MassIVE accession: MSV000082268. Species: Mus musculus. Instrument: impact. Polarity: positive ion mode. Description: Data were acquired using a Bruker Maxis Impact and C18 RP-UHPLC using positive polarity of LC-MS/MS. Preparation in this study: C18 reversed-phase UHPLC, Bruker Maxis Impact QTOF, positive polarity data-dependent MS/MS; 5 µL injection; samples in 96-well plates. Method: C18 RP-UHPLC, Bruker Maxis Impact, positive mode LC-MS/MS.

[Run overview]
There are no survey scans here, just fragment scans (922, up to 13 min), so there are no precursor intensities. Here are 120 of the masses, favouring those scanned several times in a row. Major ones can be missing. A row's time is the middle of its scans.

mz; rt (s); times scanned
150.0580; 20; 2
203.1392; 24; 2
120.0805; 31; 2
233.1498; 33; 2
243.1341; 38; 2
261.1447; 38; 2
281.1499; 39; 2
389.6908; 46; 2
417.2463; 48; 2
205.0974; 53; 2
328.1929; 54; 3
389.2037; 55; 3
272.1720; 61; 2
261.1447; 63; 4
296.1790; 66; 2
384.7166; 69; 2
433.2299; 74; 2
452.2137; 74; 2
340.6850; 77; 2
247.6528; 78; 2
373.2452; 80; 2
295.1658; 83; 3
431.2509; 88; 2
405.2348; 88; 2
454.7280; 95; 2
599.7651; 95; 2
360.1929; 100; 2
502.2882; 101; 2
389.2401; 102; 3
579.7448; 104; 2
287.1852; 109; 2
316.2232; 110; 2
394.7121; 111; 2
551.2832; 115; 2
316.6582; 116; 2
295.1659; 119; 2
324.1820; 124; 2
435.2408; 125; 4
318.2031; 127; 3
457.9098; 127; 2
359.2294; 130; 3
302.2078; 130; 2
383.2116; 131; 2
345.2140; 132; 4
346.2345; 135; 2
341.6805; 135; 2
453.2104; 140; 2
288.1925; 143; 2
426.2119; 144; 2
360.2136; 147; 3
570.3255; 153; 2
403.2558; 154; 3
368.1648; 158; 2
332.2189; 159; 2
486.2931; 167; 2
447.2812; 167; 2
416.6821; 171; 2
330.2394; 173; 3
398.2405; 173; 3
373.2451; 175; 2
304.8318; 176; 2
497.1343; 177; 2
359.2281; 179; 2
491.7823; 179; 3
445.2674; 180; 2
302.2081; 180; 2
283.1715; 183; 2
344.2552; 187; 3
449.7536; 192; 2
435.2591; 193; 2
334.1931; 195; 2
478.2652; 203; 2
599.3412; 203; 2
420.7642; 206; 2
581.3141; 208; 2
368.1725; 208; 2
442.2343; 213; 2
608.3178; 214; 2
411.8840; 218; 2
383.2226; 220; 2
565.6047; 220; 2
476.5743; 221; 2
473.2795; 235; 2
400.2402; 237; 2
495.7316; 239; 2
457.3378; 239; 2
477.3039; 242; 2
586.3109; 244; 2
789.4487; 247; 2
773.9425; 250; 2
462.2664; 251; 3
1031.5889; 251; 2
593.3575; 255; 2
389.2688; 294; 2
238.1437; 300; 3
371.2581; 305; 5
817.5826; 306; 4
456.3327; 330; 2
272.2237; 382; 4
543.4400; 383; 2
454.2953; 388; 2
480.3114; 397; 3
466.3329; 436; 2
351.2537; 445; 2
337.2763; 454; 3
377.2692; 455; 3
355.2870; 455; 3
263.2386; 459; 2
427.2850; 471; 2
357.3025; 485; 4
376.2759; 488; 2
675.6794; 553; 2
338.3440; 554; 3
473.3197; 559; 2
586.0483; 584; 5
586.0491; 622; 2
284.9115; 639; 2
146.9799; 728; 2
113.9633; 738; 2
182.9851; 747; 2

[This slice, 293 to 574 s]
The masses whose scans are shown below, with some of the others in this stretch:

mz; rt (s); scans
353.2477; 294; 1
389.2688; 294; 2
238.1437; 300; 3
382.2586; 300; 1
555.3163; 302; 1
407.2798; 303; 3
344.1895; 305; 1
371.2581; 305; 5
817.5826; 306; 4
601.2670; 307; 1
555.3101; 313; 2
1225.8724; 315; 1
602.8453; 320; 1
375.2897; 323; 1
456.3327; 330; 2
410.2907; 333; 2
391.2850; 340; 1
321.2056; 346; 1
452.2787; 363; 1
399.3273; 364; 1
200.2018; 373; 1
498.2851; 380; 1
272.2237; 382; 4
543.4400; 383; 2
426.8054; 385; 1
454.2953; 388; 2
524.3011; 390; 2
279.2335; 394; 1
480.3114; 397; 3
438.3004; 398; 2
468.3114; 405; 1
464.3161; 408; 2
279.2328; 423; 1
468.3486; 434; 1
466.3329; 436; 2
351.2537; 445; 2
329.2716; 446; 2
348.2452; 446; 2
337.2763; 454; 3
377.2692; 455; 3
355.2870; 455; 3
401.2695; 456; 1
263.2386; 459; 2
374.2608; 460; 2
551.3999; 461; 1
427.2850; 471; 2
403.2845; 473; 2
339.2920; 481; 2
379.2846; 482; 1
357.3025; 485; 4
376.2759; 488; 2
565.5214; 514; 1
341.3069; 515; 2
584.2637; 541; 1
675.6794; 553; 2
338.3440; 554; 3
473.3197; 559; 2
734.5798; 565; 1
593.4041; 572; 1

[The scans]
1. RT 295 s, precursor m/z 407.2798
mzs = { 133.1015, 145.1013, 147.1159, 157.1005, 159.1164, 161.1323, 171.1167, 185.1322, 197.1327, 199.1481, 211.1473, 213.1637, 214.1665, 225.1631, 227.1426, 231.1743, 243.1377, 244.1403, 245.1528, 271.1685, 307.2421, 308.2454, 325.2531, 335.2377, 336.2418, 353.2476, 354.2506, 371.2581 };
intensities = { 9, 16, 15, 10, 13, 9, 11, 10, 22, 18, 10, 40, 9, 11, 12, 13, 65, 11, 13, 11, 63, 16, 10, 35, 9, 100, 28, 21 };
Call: Level 2: 3-alpha-7-beta-12-keto | C24H38O5 | [M+H]+ | CC(CCC(=O)O)C1CCC2C3C(O)CC4CC(O)CCC4(C)C3CC(=O)C12C.
Annotated peaks: 371.2581 C24H35O3+ loss of 2 H2O; 353.2476 C24H33O2+ loss of 3 H2O; 335.2377 C24H31O+; 325.2531 C23H33O+; 307.2421 C23H31+; 245.1528 C16H21O2+; 231.1743 C16H23O+; 213.1637 C16H21+; 211.1473 C16H19+; 199.1481 C15H19+; 197.1327 C15H17+; 185.1322 C14H17+; 171.1167 C13H15+; 161.1323 C12H17+; 159.1164 C12H15+; 157.1005 C12H13+; 145.1013 C11H13+; 133.1015 C10H13+

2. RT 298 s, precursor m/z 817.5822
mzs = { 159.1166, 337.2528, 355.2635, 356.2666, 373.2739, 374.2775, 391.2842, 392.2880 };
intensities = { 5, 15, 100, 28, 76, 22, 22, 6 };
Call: Best ion formula, uncertain: C48H81O10+. Confidence 0.72.
Annotated peaks: 391.2842 C24H39O4+; 373.2739 C24H37O3+; 355.2635 C24H35O2+; 337.2528 C24H33O+; 159.1166 C12H15+

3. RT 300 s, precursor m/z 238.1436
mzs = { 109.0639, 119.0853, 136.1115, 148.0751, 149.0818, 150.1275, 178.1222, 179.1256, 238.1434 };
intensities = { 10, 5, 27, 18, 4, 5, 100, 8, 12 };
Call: Likely formula C13H19NO3 ([M+H]+, ion C13H20NO3+). Confidence 0.86.
Annotated peaks: 238.1434 precursor; 178.1222 C11H16NO+ loss of C2H4O2; 150.1275 C10H16N+ loss of C3H4O3; 148.0751 C9H10NO+ loss of C4H10O2; 136.1115 C9H14N+; 119.0853 C9H11+; 109.0639 C7H9O+

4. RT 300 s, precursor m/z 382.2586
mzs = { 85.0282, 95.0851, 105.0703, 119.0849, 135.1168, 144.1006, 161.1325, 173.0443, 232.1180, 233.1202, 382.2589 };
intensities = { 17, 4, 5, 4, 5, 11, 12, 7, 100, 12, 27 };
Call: Likely formula C21H35NO5 ([M+H]+, ion C21H36NO5+). Confidence 0.76.
Annotated peaks: 232.1180 C10H18NO5+; 173.0443 C7H9O5+; 161.1325 C12H17+; 144.1006 C7H14NO2+; 135.1168 C10H15+; 119.0849 C9H11+; 105.0703 C8H9+; 95.0851 C7H11+; 85.0282 C4H5O2+

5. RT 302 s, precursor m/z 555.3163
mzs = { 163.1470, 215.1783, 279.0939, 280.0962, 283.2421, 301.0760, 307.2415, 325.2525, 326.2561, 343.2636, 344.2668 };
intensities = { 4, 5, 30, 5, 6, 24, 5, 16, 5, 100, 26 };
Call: [M+H]+ of C29H46O10; probably CC(CC(=O)O)C1CCC2C3C(O)CC4CC(OC5OC(C(=O)O)C(O)C(O)C5O)CCC4(C)C3CCC12C or a near isomer. Confidence 0.88. Class: Steroids and steroid derivatives.
Annotated peaks: 343.2636 C23H35O2+; 325.2525 C23H33O+; 283.2421 C21H31+; 215.1783 C16H23+; 163.1470 C12H19+
Structure candidates for C29H46O10 [M+H]+, most likely first: CC(CC(=O)O)C1CCC2C3C(O)CC4CC(OC5OC(C(=O)O)C(O)C(O)C5O)CCC4(C)C3CCC12C 43%; CC(CC(=O)OC1OC(C(=O)O)C(O)C(O)C1O)C1CCC2C3C(O)CC4CC(O)CCC4(C)C3CCC12C 6%; CC(CC(=O)O)C1CCC2C3CCC4CC(OC5OC(C(=O)O)C(O)C(O)C5O)CCC4(C)C3CC(O)C12C (in silico) 5%; something else 46%

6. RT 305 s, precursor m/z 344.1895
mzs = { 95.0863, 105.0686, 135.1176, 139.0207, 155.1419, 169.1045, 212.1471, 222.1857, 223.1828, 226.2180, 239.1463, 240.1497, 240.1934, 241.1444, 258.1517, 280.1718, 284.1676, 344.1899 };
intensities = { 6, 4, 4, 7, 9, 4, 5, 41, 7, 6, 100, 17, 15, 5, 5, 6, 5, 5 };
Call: Best ion formula, uncertain: C17H30NO4S+. Confidence 0.57.
Annotated peaks: 344.1899 precursor; 284.1676 C15H26NO2S+ loss of C2H4O2; 280.1718 C16H26NOS+ loss of CH2O2 + H2O; 241.1444 C13H21O4+; 240.1934 C14H26NO2+; 239.1463 C14H23OS+; 226.2180 C14H28NO+; 222.1857 C14H24NO+; 212.1471 C12H22NS+; 169.1045 C10H17S+; 155.1419 C10H19O+; 139.0207 C7H7OS+; 135.1176 C10H15+; 105.0686 C8H9+; 95.0863 C7H11+

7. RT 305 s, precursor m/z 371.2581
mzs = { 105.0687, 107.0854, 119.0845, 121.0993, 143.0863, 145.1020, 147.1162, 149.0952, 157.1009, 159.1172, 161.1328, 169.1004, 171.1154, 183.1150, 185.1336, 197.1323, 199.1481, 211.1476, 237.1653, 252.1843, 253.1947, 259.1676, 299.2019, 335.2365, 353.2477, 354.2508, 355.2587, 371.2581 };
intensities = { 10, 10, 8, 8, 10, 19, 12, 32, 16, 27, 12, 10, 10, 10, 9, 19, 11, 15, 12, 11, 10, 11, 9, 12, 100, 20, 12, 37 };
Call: Elutes with scan 1, and the two masses fit one molecule, C24H38O5, as [M+H]+ there and [M+H-2H2O]+ here. The ion is then C24H35O3+.
Annotated peaks: 371.2581 precursor; 353.2477 C24H33O2+ loss of H2O; 335.2365 C24H31O+ loss of 2 H2O; 299.2019 C20H27O2+ loss of C4H8O; 259.1676 C17H23O2+; 253.1947 C19H25+; 237.1653 C18H21+; 211.1476 C16H19+; 199.1481 C15H19+; 197.1323 C15H17+; 185.1336 C14H17+; 183.1150 C14H15+; 171.1154 C13H15+; 169.1004 C13H13+; 161.1328 C12H17+; 159.1172 C12H15+; 157.1009 C12H13+; 149.0952 C10H13O+; 145.1020 C11H13+; 143.0863 C11H11+; 121.0993 C9H13+; 119.0845 C9H11+; 107.0854 C8H11+; 105.0687 C8H9+

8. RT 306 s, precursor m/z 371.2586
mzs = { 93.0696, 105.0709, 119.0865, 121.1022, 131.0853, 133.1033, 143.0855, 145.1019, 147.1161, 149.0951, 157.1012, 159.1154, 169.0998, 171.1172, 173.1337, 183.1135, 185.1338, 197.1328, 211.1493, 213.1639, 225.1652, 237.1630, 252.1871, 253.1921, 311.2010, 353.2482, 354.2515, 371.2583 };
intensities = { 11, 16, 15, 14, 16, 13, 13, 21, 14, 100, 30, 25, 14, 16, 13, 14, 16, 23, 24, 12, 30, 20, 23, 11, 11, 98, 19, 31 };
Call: Comes out with scan 1, and together they fit one molecule, C24H38O5, as [M+H]+ there and [M+H-2H2O]+ here. So this ion is probably C24H35O3+.
Annotated peaks: 371.2583 precursor; 353.2482 C24H33O2+ loss of H2O; 311.2010 C21H27O2+ loss of C3H8O; 237.1630 C18H21+; 225.1652 C17H21+; 213.1639 C16H21+; 211.1493 C16H19+; 197.1328 C15H17+; 185.1338 C14H17+; 173.1337 C13H17+; 171.1172 C13H15+; 169.0998 C13H13+; 159.1154 C12H15+; 157.1012 C12H13+; 149.0951 C10H13O+; 145.1019 C11H13+; 143.0855 C11H11+; 131.0853 C10H11+; 121.1022 C9H13+; 119.0865 C9H11+; 105.0709 C8H9+; 93.0696 C7H9+

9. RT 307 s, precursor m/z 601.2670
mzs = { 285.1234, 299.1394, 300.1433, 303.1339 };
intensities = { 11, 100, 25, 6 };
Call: Ion formula C33H37N4O7+; adduct and structure open. Confidence 0.95. Class: Tetrapyrroles and derivatives.
Annotated peaks: 303.1339 C16H19N2O4+; 285.1234 C16H17N2O3+

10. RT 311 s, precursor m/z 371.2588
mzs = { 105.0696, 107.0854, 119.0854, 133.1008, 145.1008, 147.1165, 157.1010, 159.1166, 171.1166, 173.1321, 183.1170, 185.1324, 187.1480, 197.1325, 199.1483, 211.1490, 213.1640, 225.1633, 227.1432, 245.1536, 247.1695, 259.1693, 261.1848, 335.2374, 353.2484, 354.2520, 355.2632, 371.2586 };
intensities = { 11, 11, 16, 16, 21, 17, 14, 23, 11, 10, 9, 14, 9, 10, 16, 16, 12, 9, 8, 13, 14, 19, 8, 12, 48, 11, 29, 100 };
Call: This mass peaks at the same time as that of scan 1, and the two masses fit one molecule, C24H38O5, as [M+H]+ there and [M+H-2H2O]+ here. The ion is then C24H35O3+.
Annotated peaks: 371.2586 precursor; 353.2484 C24H33O2+ loss of H2O; 335.2374 C24H31O+ loss of 2 H2O; 261.1848 C17H25O2+; 259.1693 C17H23O2+; 247.1695 C16H23O2+; 245.1536 C16H21O2+; 227.1432 C16H19O+; 225.1633 C17H21+; 213.1640 C16H21+; 211.1490 C16H19+; 199.1483 C15H19+; 197.1325 C15H17+; 187.1480 C14H19+; 185.1324 C14H17+; 183.1170 C14H15+; 173.1321 C13H17+; 171.1166 C13H15+; 159.1166 C12H15+; 157.1010 C12H13+; 145.1008 C11H13+; 133.1008 C10H13+; 119.0854 C9H11+; 107.0854 C8H11+; 105.0696 C8H9+

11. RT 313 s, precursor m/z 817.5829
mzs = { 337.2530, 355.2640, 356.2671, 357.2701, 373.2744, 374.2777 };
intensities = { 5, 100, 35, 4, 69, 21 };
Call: Ion formula C48H81O10+; adduct and structure open. Confidence 1.00.
Annotated peaks: 373.2744 C24H37O3+; 355.2640 C24H35O2+; 337.2530 C24H33O+

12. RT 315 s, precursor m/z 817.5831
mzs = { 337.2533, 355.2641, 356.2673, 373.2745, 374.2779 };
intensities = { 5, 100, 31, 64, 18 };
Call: Ion formula C48H81O10+; adduct and structure open. Confidence 1.00. Class: Steroids and steroid derivatives.
Annotated peaks: 373.2745 C24H37O3+; 355.2641 C24H35O2+; 337.2533 C24H33O+

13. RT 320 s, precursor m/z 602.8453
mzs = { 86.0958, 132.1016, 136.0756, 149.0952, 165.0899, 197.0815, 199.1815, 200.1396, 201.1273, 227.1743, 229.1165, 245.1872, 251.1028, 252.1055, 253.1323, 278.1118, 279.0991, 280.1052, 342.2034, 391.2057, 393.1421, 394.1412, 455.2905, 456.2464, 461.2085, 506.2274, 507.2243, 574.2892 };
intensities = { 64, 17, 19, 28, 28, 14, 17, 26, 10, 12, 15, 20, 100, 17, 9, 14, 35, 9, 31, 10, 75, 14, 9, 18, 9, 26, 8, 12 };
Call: Small ions: 86.0958 C5H12N+.

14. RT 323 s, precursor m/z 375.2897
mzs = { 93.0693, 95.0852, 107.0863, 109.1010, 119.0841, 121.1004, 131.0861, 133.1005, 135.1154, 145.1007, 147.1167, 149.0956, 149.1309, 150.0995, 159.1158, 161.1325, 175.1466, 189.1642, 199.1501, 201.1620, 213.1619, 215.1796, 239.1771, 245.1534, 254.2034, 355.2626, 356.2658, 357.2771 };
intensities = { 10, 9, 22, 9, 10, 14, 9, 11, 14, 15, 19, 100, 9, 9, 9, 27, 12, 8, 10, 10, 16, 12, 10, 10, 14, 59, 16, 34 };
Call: Ion formula C24H39O3+; adduct and structure open. Confidence 0.97.
Annotated peaks: 357.2771 C24H37O2+ loss of H2O; 245.1534 C16H21O2+; 215.1796 C16H23+; 213.1619 C16H21+; 201.1620 C15H21+; 199.1501 C15H19+; 189.1642 C14H21+; 175.1466 C13H19+; 161.1325 C12H17+; 159.1158 C12H15+; 149.1309 C11H17+; 149.0956 C10H13O+; 145.1007 C11H13+; 135.1154 C10H15+; 133.1005 C10H13+; 131.0861 C10H11+; 121.1004 C9H13+; 119.0841 C9H11+; 109.1010 C8H13+; 107.0863 C8H11+; 95.0852 C7H11+; 93.0693 C7H9+

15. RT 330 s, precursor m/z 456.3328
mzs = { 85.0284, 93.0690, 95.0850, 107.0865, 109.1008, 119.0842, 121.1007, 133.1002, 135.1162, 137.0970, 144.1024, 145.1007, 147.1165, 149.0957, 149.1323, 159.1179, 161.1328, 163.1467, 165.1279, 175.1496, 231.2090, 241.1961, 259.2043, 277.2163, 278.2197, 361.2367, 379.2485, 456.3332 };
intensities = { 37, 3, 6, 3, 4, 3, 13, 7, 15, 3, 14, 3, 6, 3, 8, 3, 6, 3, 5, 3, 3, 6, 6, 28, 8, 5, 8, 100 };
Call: CAR 18:2;O2, C25H45NO6, [M+H]+; acylcarnitine by its class-specific fragments.
Annotated peaks: 456.3332 precursor; 379.2485 C22H35O5+; 361.2367 C22H33O4+; 277.2163 C18H29O2+; 241.1961 C18H25+; 231.2090 C17H27+; 175.1496 C13H19+; 165.1279 C11H17O+; 163.1467 C12H19+; 161.1328 C12H17+; 159.1179 C12H15+; 149.1323 C11H17+; 149.0957 C10H13O+; 145.1007 C11H13+; 144.1024 C7H14NO2+; 137.0970 C9H13O+; 135.1162 C10H15+; 133.1002 C10H13+; 121.1007 C9H13+; 119.0842 C9H11+; 109.1008 C8H13+; 107.0865 C8H11+; 95.0850 C7H11+; 93.0690 C7H9+; 85.0284 C4H5O2+

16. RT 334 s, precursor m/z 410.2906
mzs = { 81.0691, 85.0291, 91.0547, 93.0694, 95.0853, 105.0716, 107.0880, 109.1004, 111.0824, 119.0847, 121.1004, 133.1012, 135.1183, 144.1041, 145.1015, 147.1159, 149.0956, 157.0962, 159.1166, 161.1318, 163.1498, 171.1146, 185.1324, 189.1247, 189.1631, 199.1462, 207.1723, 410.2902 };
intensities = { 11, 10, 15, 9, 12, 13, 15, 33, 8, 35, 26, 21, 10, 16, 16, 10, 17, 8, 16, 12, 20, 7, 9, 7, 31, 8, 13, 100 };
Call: Ion formula C23H40NO5+; adduct and structure open. Confidence 0.98.
Annotated peaks: 410.2902 precursor; 207.1723 C14H23O+; 199.1462 C15H19+; 189.1631 C14H21+; 185.1324 C14H17+; 163.1498 C12H19+; 161.1318 C12H17+; 159.1166 C12H15+; 149.0956 C10H13O+; 145.1015 C11H13+; 135.1183 C10H15+; 133.1012 C10H13+; 121.1004 C9H13+; 119.0847 C9H11+; 109.1004 C8H13+; 105.0716 C8H9+; 95.0853 C7H11+; 93.0694 C7H9+; 91.0547 C7H7+; 85.0291 C4H5O2+; 81.0691 C6H9+

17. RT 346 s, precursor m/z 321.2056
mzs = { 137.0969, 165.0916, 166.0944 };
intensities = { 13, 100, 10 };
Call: Tentatively 5'-Carboxy-alpha-chromanol, Cc1c(C)c2c(c(C)c1O)CCC(C)(CCCC(C)C(=O)O)O2 (C19H28O4, [M+H]+). Confidence 0.62.
Annotated peaks: 165.0916 C10H13O2+; 137.0969 C9H13O+
Structure candidates for C19H28O4 [M+H]+, most likely first: 5'-Carboxy-alpha-chromanol, Cc1c(C)c2c(c(C)c1O)CCC(C)(CCCC(C)C(=O)O)O2 62%; Cc1c(C)c2c(c(C)c1O)CCC(C)(CCC(=O)OC(C)C)O2 5%; something else 33%

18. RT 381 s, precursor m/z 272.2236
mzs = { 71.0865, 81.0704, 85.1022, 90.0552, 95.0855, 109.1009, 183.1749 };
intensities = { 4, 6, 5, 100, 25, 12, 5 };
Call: Ion formula C15H30NO3+; adduct and structure open. Confidence 1.00.
Annotated peaks: 183.1749 C12H23O+ loss of C3H7NO2; 109.1009 C8H13+; 95.0855 C7H11+; 90.0552 C3H8NO2+; 85.1022 C6H13+; 81.0704 C6H9+; 71.0865 C5H11+

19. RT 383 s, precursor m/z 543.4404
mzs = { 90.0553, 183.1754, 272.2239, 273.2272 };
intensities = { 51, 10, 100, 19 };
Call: Ion formula C30H59N2O6+; adduct and structure open. Confidence 0.99.
Annotated peaks: 272.2239 C15H30NO3+; 183.1754 C12H23O+; 90.0553 C3H8NO2+

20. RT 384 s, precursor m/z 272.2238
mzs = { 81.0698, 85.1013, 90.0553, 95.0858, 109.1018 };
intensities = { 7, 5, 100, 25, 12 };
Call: Ion formula C15H30NO3+; adduct and structure open. Confidence 1.00.
Annotated peaks: 109.1018 C8H13+; 95.0858 C7H11+; 90.0553 C3H8NO2+; 85.1013 C6H13+; 81.0698 C6H9+

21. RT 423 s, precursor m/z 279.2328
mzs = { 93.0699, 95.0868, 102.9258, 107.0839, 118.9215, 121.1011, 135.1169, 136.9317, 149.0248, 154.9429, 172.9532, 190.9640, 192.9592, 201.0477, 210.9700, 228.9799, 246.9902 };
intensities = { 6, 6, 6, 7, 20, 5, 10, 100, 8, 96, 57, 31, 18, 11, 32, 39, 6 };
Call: Likely inorganic or metal-containing ion. Confidence 0.80.

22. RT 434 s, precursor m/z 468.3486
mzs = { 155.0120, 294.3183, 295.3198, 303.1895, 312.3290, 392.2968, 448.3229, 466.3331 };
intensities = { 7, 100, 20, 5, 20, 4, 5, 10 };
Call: Likely the lipid LPE O-18:0 (C23H50NO6P, [M+H]+). Confidence 0.88.
Annotated peaks: 312.3290 C20H42NO+; 294.3183 C20H40N+

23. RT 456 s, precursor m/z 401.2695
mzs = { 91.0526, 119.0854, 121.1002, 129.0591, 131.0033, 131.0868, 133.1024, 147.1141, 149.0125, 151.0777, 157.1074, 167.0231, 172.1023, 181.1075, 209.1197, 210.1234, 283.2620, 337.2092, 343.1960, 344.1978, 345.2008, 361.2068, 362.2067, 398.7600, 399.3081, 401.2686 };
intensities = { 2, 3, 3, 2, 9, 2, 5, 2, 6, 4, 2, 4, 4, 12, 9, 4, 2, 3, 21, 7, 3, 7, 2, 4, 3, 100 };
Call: Ion formula C23H38NaO4+; adduct and structure open. Another ion of the same compound would help confirm this.

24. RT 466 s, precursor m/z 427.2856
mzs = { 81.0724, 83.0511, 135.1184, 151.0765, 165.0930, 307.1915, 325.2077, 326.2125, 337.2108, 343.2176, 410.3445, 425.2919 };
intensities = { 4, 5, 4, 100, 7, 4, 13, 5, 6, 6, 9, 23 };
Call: Best ion formula, uncertain: C25H40NaO4+. Another ion of the same compound would help confirm this. Confidence 0.50.
Annotated peaks: 337.2108 C21H30NaO2+ loss of C4H10O2; 307.1915 C18H27O4+; 151.0765 C9H11O2+; 135.1184 C10H15+

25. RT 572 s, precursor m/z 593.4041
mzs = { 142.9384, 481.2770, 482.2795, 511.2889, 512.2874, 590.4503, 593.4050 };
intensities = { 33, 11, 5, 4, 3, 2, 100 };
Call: Best ion formula, uncertain: C32H58NaO8+.

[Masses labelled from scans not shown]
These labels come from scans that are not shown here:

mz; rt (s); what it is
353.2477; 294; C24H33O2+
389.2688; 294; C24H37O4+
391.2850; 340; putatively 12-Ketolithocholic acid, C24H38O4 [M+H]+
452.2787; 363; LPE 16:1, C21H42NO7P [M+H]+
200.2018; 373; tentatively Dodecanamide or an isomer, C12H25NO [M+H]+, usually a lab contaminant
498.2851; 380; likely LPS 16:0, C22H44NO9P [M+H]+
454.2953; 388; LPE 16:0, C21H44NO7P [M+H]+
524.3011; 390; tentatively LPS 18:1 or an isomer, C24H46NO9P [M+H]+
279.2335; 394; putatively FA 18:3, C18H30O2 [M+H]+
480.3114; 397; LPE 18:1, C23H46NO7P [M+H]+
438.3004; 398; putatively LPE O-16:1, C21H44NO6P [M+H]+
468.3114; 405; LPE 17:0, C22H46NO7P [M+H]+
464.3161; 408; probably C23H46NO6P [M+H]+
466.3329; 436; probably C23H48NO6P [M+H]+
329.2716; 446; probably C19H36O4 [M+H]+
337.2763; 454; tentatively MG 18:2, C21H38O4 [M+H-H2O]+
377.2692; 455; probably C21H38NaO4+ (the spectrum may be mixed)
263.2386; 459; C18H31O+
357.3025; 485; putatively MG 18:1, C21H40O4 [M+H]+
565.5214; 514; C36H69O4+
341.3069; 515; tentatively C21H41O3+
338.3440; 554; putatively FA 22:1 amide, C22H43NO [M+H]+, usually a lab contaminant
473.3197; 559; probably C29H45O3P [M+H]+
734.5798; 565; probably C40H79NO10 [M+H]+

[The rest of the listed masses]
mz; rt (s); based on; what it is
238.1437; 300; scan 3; probably C13H19NO3 [M+H]+
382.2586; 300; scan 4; probably C21H35NO5 [M+H]+
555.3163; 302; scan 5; likely CC(CC(=O)O)C1CCC2C3C(O)CC4CC(OC5OC(C(=O)O)C(O)C(O)C5O)CCC4(C)C3CCC12C or an isomer, C29H46O10 [M+H]+
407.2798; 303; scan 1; putatively 3-alpha-7-beta-12-keto, C24H38O5 [M+H]+
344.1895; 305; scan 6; tentatively C17H30NO4S+
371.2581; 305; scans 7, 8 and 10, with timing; probably [M+H-2H2O]+ of the molecule that gives 407.2798 (putatively 3-alpha-7-beta-12-keto)
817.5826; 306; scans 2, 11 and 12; tentatively C48H81O10+
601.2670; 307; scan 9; C33H37N4O7+
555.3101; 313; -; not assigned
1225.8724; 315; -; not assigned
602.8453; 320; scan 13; not assigned
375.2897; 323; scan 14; C24H39O3+
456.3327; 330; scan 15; CAR 18:2;O2, C25H45NO6 [M+H]+
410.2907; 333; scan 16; C23H40NO5+
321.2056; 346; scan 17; tentatively 5'-Carboxy-alpha-chromanol, C19H28O4 [M+H]+
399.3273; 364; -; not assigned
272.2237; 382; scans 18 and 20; C15H30NO3+
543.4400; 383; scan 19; C30H59N2O6+
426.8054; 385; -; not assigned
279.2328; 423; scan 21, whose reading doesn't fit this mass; not assigned
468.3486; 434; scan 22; likely LPE O-18:0, C23H50NO6P [M+H]+
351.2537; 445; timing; probably [M+Na]+ of the molecule that gives 329.2716 (C19H36O4)
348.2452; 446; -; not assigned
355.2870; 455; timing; probably [M+H]+ of the molecule that gives 337.2763 (tentatively MG 18:2)
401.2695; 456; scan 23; probably C23H38NaO4+
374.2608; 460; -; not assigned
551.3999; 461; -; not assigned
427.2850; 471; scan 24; tentatively C25H40NaO4+
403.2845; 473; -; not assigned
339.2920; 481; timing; probably [M+H-H2O]+ of the molecule that gives 357.3025 (putatively MG 18:1)
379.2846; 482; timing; probably [M+Na]+ of the molecule that gives 357.3025 (putatively MG 18:1)
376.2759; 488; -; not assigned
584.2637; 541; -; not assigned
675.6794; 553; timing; probably [2M+H]+ of the molecule that gives 338.3440 (putatively FA 22:1 amide), usually a lab contaminant
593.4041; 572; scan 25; tentatively C32H58NaO8+

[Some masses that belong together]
- At 303 s, 2 masses probably come from one molecule, putatively 3-alpha-7-beta-12-keto (C24H38O5): 407.2798 [M+H]+ and 371.2581 [M+H-2H2O]+.
- At 446 s, 2 masses probably come from one molecule, C19H36O4: 329.2716 [M+H]+ and 351.2537 [M+Na]+.
- At 454 s, 2 masses probably come from one molecule, tentatively MG 18:2 (C21H38O4): 337.2763 [M+H-H2O]+ and 355.2870 [M+H]+.
- At 485 s, 3 masses probably come from one molecule, putatively MG 18:1 (C21H40O4): 357.3025 [M+H]+, 379.2846 [M+Na]+ and 339.2920 [M+H-H2O]+.
- At 554 s, 2 masses probably come from one molecule, putatively FA 22:1 amide (C22H43NO), usually a lab contaminant: 338.3440 [M+H]+ and 675.6794 [2M+H]+.